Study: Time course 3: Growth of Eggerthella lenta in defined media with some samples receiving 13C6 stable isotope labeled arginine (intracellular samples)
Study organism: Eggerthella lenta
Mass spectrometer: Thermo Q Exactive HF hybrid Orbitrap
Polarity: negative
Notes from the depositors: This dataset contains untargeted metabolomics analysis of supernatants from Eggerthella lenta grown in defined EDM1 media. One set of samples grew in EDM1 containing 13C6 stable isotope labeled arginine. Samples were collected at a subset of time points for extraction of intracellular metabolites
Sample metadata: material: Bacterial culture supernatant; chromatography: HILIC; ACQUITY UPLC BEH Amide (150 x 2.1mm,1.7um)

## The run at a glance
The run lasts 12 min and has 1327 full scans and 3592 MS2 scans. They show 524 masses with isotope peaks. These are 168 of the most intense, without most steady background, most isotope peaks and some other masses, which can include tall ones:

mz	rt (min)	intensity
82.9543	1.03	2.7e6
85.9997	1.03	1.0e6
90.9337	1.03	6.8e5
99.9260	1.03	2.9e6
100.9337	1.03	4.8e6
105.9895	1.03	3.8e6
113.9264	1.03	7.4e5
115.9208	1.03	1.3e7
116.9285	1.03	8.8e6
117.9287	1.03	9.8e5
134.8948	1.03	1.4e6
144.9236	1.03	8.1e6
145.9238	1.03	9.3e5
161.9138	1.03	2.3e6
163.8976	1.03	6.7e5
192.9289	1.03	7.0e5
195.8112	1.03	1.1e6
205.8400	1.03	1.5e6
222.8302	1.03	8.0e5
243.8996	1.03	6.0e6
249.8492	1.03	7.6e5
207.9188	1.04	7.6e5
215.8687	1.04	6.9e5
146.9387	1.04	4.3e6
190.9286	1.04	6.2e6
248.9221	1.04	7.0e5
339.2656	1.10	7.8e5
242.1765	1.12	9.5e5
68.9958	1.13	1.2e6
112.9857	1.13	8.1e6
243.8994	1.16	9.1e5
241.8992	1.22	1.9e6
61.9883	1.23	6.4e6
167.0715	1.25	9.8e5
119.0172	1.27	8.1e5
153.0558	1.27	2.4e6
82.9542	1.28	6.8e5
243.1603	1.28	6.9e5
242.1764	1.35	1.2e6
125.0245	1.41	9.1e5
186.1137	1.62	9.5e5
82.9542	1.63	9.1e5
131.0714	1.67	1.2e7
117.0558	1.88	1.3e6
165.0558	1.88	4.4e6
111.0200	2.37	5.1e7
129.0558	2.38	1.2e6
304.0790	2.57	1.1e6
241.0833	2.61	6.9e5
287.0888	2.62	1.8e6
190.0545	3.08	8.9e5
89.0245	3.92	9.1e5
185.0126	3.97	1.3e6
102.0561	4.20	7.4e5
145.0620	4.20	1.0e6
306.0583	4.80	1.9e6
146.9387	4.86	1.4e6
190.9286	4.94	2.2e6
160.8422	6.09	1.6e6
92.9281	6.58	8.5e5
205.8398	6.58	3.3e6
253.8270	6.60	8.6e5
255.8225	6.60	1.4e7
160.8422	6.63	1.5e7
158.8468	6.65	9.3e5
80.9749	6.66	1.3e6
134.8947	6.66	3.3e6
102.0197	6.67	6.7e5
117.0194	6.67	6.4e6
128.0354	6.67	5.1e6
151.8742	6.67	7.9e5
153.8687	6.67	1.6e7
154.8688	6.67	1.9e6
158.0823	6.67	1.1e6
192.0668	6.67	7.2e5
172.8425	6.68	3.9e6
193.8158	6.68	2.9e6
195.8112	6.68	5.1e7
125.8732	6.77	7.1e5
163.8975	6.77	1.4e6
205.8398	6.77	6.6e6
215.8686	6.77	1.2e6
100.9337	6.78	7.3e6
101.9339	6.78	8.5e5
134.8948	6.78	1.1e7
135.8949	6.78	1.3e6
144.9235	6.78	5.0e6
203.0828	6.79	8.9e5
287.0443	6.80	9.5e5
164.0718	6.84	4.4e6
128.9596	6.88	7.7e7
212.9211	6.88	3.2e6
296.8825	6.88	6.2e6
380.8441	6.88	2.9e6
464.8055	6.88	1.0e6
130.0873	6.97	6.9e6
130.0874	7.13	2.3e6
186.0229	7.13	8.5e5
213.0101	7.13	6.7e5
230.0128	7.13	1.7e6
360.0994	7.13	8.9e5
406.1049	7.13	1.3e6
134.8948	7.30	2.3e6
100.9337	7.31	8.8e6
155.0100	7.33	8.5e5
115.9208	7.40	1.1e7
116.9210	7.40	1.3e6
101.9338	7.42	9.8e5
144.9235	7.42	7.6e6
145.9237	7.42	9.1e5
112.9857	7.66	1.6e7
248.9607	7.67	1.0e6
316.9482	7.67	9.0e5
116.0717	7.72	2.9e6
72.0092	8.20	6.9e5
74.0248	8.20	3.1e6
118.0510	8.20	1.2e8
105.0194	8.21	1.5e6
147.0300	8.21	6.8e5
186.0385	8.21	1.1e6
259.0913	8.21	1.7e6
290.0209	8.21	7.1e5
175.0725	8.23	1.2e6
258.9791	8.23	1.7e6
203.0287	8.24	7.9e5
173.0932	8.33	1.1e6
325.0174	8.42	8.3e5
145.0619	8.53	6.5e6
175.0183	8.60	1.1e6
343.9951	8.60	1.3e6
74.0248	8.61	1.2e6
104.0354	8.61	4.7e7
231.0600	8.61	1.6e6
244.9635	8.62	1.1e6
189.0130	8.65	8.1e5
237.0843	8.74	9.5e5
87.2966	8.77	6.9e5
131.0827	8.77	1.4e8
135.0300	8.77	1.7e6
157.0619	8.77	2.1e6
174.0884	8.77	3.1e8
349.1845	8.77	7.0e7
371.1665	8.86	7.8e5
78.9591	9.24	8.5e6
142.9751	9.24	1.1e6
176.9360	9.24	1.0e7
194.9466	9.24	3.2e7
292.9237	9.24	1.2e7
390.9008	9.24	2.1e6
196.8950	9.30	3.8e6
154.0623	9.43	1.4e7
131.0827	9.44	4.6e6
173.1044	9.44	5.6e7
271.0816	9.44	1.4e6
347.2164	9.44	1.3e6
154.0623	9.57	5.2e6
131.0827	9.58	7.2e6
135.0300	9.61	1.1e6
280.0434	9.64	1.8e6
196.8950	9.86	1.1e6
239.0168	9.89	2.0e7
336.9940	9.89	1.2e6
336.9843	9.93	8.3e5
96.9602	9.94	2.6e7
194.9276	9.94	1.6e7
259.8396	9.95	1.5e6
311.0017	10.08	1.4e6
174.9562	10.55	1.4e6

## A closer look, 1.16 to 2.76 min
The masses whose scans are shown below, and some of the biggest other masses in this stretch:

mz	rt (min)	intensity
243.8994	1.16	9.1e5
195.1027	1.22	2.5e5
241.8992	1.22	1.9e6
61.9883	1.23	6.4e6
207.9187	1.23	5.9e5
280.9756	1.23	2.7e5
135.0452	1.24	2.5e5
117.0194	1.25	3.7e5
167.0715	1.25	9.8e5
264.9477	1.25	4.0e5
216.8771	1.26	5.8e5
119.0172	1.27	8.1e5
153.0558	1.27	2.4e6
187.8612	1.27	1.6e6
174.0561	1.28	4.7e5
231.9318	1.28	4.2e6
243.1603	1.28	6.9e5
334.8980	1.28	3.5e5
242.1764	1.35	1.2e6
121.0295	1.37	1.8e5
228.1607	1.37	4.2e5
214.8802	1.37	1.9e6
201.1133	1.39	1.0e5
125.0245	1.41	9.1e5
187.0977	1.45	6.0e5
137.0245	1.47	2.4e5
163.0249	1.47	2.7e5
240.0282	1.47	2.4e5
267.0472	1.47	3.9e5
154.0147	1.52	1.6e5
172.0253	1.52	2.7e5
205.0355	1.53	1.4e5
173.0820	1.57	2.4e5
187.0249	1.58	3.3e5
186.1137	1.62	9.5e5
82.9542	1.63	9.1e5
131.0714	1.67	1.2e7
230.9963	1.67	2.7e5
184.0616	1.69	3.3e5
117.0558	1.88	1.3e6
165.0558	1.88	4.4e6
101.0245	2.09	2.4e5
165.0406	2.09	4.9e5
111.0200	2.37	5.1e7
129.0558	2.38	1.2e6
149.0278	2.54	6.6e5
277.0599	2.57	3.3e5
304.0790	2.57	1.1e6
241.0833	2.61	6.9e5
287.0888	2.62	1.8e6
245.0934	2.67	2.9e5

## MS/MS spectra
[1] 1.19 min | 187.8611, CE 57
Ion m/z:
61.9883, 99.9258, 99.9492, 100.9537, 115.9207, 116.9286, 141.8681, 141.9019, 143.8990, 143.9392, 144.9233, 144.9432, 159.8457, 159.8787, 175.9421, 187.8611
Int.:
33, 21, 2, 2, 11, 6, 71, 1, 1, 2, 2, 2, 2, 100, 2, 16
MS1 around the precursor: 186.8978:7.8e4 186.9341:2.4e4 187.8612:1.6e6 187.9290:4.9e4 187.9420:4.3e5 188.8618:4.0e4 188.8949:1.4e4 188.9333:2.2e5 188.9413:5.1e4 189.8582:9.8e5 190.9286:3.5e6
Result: Likely inorganic or metal-containing ion. Confidence 0.80.

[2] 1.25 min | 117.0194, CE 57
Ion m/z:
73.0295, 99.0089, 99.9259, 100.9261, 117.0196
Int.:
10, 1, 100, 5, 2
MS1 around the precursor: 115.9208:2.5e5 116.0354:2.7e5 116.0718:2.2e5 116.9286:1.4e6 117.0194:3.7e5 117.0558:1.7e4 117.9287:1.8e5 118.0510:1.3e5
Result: The ion is C4H5O4-. The spectrum may be mixed.

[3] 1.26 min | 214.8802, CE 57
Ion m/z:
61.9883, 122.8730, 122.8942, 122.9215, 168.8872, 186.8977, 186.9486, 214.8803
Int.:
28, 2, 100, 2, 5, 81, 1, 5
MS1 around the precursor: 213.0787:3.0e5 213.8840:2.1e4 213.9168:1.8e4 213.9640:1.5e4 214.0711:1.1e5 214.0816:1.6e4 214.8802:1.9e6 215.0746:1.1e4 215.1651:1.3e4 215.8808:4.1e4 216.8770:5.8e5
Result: Likely inorganic or metal-containing ion. Confidence 0.80.

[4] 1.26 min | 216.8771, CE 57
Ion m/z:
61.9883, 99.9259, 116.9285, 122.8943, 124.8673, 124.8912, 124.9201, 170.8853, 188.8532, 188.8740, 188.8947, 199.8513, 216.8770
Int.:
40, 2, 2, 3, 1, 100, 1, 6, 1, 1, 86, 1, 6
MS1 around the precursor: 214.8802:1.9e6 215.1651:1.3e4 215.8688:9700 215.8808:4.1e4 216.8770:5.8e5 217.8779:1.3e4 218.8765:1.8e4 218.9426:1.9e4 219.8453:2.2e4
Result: Likely inorganic or metal-containing ion. Confidence 0.80.

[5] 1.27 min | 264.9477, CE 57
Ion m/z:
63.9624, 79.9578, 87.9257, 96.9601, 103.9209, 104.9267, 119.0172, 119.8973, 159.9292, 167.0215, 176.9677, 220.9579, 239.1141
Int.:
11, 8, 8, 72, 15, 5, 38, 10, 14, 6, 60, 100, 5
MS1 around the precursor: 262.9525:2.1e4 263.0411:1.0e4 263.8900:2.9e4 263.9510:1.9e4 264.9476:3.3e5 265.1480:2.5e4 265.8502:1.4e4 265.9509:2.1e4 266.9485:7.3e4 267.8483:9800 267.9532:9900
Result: Likely inorganic or metal-containing ion. Confidence 0.65.

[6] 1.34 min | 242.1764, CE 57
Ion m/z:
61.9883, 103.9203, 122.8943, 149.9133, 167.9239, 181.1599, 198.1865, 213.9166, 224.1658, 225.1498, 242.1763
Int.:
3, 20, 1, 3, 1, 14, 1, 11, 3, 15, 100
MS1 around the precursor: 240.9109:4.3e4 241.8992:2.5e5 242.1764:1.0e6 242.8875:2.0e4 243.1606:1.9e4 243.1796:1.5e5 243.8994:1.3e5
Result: The ion is C13H24NO3-. Confidence 1.00. Likely class: Fatty Acyls.
Peak formulas, by exact mass:
  181.1599 C12H21O- (loss of CH3NO2)
  224.1658 C13H22NO2- (loss of H2O)
  225.1498 C13H21O3- (loss of NH3)
  242.1763 C13H24NO3- (precursor)

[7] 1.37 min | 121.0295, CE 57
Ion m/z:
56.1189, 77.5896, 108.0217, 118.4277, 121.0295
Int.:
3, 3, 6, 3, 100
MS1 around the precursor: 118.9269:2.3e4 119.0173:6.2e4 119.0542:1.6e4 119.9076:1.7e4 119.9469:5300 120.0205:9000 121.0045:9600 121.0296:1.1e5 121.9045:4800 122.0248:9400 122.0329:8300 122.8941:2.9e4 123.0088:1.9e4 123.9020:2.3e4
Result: The ion is C7H5O2-. This scan alone may not settle the call.

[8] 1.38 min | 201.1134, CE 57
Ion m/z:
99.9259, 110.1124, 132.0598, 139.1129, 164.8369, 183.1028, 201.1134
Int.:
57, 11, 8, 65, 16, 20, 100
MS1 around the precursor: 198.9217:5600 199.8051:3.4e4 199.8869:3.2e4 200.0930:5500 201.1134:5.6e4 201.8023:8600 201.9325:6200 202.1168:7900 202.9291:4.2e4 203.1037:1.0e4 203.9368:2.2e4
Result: The ion is C10H17O4-. This scan alone may not settle the call.

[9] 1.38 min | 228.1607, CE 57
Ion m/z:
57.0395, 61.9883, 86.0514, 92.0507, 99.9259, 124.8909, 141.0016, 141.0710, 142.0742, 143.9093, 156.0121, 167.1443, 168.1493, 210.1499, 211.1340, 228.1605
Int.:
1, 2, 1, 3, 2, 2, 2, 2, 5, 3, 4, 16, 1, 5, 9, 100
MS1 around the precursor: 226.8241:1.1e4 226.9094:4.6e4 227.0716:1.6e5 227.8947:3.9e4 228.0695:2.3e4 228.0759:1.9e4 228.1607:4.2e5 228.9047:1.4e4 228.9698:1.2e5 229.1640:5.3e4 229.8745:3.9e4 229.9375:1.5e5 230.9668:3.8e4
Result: Mass differences fit NH3 to 211.1340, H2O to 210.1499.

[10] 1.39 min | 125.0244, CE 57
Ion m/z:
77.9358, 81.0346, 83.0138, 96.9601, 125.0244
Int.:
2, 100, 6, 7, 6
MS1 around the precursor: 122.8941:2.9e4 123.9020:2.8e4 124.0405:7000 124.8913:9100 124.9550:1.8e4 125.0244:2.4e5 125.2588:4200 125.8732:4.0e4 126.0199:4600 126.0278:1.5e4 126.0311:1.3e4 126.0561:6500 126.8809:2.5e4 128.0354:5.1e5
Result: Ion C6H5O3-, likely [M-H]- of C6H6O3; structure open. Confidence 0.87.
Peak formulas, by exact mass:
  81.0346 C5H5O- (loss of CO2)
  83.0138 C4H3O2- (loss of C2H2O)
  125.0244 C6H5O3- (precursor)
Candidates for C6H6O3 [M-H]-, with the chance of each:
  4-Hydroxy-6-methyl-2-pyrone, Cc1cc(O)cc(=O)o1 0.11
  5-Methyl-2-furancarboxylic acid, Cc1ccc(C(=O)O)o1 0.03
  not listed 0.86

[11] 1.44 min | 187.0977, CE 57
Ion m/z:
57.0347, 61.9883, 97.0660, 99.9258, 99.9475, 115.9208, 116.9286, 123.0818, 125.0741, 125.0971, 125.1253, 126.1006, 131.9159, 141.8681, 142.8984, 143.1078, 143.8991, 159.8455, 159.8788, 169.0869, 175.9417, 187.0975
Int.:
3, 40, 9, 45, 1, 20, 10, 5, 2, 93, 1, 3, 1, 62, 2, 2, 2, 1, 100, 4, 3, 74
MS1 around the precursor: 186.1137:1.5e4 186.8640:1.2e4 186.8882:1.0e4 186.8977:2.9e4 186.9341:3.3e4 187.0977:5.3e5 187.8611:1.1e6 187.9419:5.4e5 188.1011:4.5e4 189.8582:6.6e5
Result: Ion formula probably C9H15O4-. Much of the strong signal is not assigned to this ion.

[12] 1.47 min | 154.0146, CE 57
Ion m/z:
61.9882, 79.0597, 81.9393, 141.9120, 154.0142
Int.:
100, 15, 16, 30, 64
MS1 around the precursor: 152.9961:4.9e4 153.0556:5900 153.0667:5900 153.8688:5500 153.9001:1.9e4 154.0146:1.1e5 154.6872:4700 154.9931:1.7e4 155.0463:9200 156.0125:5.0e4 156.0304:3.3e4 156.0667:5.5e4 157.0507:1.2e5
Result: The ion is C6H4NO4-. Confidence 0.98.

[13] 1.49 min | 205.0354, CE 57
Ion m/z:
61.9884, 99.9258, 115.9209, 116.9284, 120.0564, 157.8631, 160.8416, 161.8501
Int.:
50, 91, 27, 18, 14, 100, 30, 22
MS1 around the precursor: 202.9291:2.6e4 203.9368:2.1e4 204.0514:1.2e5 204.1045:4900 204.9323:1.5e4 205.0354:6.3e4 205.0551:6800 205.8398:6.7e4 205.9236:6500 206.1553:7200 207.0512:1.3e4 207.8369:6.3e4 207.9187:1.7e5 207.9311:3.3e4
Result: Likely inorganic or metal-containing ion. Confidence 0.80.

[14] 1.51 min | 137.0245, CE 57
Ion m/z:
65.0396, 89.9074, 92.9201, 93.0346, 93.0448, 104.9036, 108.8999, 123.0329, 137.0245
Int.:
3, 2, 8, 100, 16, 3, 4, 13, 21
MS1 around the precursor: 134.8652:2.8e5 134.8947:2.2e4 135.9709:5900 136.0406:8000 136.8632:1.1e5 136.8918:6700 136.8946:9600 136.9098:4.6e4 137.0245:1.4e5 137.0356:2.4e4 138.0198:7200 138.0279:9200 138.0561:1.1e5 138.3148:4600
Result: The ion is C7H5O3-. This scan alone may not settle the call. Confidence 0.98. The spectrum may be mixed.
Peak formulas, by exact mass:
  93.0346 C6H5O- (loss of CO2)
  137.0245 C7H5O3- (precursor)

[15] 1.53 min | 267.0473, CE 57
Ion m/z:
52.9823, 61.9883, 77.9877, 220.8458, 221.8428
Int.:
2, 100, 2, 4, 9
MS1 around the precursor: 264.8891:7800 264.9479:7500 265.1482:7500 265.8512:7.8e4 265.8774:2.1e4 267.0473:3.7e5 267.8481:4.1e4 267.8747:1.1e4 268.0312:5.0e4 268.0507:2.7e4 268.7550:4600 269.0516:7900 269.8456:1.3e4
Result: Ion formula probably C7H11N2O9-. Confidence 0.54. Likely class: Carboxylic acids and derivatives.

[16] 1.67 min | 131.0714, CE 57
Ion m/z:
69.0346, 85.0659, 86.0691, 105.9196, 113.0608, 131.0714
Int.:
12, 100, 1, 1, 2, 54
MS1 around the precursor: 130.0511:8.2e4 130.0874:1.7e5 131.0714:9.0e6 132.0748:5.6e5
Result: The ion is C6H11O3-. Confidence 1.00.
Peak formulas, by exact mass:
  69.0346 C4H5O- (loss of C2H6O2)
  85.0659 C5H9O- (loss of CH2O2)
  131.0714 C6H11O3- (precursor)

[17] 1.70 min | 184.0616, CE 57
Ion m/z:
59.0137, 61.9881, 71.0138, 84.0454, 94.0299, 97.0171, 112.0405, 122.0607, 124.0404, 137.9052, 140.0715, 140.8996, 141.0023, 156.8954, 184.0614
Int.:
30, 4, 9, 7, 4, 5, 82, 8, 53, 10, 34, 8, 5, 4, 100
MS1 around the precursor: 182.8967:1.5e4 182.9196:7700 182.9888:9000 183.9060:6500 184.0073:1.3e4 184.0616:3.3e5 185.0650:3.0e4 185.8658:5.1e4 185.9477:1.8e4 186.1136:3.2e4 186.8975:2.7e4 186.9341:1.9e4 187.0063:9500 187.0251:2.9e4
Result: The ion is C8H10NO4-. Confidence 1.00.
Peak formulas, by exact mass:
  59.0137 C2H3O2-
  71.0138 C3H3O2-
  84.0454 C4H6NO-
  94.0299 C5H4NO- (loss of C3H6O3)
  112.0405 C5H6NO2- (loss of C3H4O2)
  122.0607 C7H8NO- (loss of CH2O3)
  124.0404 C6H6NO2- (loss of C2H4O2)
  140.0715 C7H10NO2- (loss of CO2)
  184.0614 C8H10NO4- (precursor)

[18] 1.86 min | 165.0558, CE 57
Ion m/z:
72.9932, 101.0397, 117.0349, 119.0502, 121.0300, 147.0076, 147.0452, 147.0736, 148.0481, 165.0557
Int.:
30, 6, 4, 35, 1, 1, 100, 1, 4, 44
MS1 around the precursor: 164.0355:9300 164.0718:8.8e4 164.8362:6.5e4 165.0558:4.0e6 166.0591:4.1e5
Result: Neutral formula C9H10O3 ([M-H]-); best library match 3-phenyllactic acid, SMILES c1(CC(O)C(=O)O)ccccc1. Class: Phenylpropanoids and polyketides > Phenylpropanoic acids.
Peak formulas, by exact mass:
  72.9932 C2HO3- (loss of C7H8)
  101.0397 C8H5- (loss of CH2O2 + H2O)
  117.0349 C8H5O- (loss of CH4O2)
  119.0502 C8H7O- (loss of CH2O2)
  147.0452 C9H7O2- (loss of H2O)
  165.0557 C9H9O3- (precursor)

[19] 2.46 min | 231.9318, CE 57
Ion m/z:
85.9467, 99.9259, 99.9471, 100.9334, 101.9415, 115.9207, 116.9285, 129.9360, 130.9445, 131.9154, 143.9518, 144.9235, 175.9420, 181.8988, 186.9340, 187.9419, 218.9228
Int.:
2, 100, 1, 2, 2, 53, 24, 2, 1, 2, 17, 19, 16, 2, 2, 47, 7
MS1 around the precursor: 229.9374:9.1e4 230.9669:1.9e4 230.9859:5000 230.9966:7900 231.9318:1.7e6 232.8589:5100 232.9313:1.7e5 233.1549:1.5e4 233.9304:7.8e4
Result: Likely inorganic or metal-containing ion. Confidence 0.80.

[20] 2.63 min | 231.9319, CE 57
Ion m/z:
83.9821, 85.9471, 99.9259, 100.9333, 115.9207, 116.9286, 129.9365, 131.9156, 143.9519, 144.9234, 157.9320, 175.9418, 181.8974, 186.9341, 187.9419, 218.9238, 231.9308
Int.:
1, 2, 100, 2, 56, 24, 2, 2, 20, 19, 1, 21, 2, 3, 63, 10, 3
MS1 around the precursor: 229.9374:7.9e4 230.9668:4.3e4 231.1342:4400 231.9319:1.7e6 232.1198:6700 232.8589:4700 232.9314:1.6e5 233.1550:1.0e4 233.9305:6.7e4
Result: Likely inorganic or metal-containing ion. Confidence 0.80.

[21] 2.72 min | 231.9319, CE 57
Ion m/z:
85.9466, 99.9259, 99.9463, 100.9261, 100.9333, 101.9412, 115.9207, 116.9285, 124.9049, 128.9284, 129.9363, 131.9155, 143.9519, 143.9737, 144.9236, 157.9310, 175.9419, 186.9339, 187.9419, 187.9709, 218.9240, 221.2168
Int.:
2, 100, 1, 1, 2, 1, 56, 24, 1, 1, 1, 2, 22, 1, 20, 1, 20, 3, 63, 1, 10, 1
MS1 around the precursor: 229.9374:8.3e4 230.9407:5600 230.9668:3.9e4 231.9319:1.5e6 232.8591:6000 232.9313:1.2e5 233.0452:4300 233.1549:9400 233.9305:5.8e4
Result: Likely inorganic or metal-containing ion. Confidence 0.80.

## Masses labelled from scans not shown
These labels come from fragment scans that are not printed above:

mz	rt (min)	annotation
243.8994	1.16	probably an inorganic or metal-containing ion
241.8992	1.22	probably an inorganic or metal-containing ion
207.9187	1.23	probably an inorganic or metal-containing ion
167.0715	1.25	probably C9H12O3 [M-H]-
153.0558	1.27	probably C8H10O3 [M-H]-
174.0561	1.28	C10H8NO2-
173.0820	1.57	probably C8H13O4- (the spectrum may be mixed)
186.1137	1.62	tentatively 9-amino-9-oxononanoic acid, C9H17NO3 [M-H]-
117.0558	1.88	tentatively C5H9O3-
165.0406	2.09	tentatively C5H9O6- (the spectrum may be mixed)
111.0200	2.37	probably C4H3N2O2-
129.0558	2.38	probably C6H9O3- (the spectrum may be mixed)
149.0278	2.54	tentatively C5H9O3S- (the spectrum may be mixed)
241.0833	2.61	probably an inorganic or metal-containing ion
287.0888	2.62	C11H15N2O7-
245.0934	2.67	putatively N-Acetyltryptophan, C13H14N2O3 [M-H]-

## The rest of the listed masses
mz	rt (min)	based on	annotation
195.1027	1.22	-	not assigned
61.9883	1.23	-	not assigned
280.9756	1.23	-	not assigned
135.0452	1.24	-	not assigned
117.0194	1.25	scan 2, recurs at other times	probably C4H5O4- (the spectrum may be mixed) (perhaps background, or a peak's tail)
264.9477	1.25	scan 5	probably an inorganic or metal-containing ion
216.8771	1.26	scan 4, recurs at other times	probably an inorganic or metal-containing ion (perhaps background, or a peak's tail)
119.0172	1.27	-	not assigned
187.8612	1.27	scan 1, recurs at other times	probably an inorganic or metal-containing ion (perhaps background, or a peak's tail)
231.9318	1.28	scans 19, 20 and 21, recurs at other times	probably an inorganic or metal-containing ion (perhaps background, or a peak's tail)
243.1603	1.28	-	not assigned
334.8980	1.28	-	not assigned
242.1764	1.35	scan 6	C13H24NO3-
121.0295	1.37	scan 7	probably C7H5O2-
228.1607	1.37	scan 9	not assigned
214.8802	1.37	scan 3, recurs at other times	probably an inorganic or metal-containing ion (perhaps background, or a peak's tail)
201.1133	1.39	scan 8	probably C10H17O4-
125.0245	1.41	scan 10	probably C6H6O3 [M-H]-
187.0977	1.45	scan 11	tentatively C9H15O4- (the spectrum may be mixed)
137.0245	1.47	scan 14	probably C7H5O3- (the spectrum may be mixed)
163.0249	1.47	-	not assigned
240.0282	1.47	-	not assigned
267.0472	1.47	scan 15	tentatively C7H11N2O9-
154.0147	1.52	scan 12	C6H4NO4-
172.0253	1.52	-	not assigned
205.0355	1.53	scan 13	probably an inorganic or metal-containing ion
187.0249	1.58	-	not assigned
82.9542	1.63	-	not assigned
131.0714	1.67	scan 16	C6H11O3-
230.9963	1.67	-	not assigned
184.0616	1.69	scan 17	C8H10NO4-
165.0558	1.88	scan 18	putatively 3-phenyllactic acid, C9H10O3 [M-H]-
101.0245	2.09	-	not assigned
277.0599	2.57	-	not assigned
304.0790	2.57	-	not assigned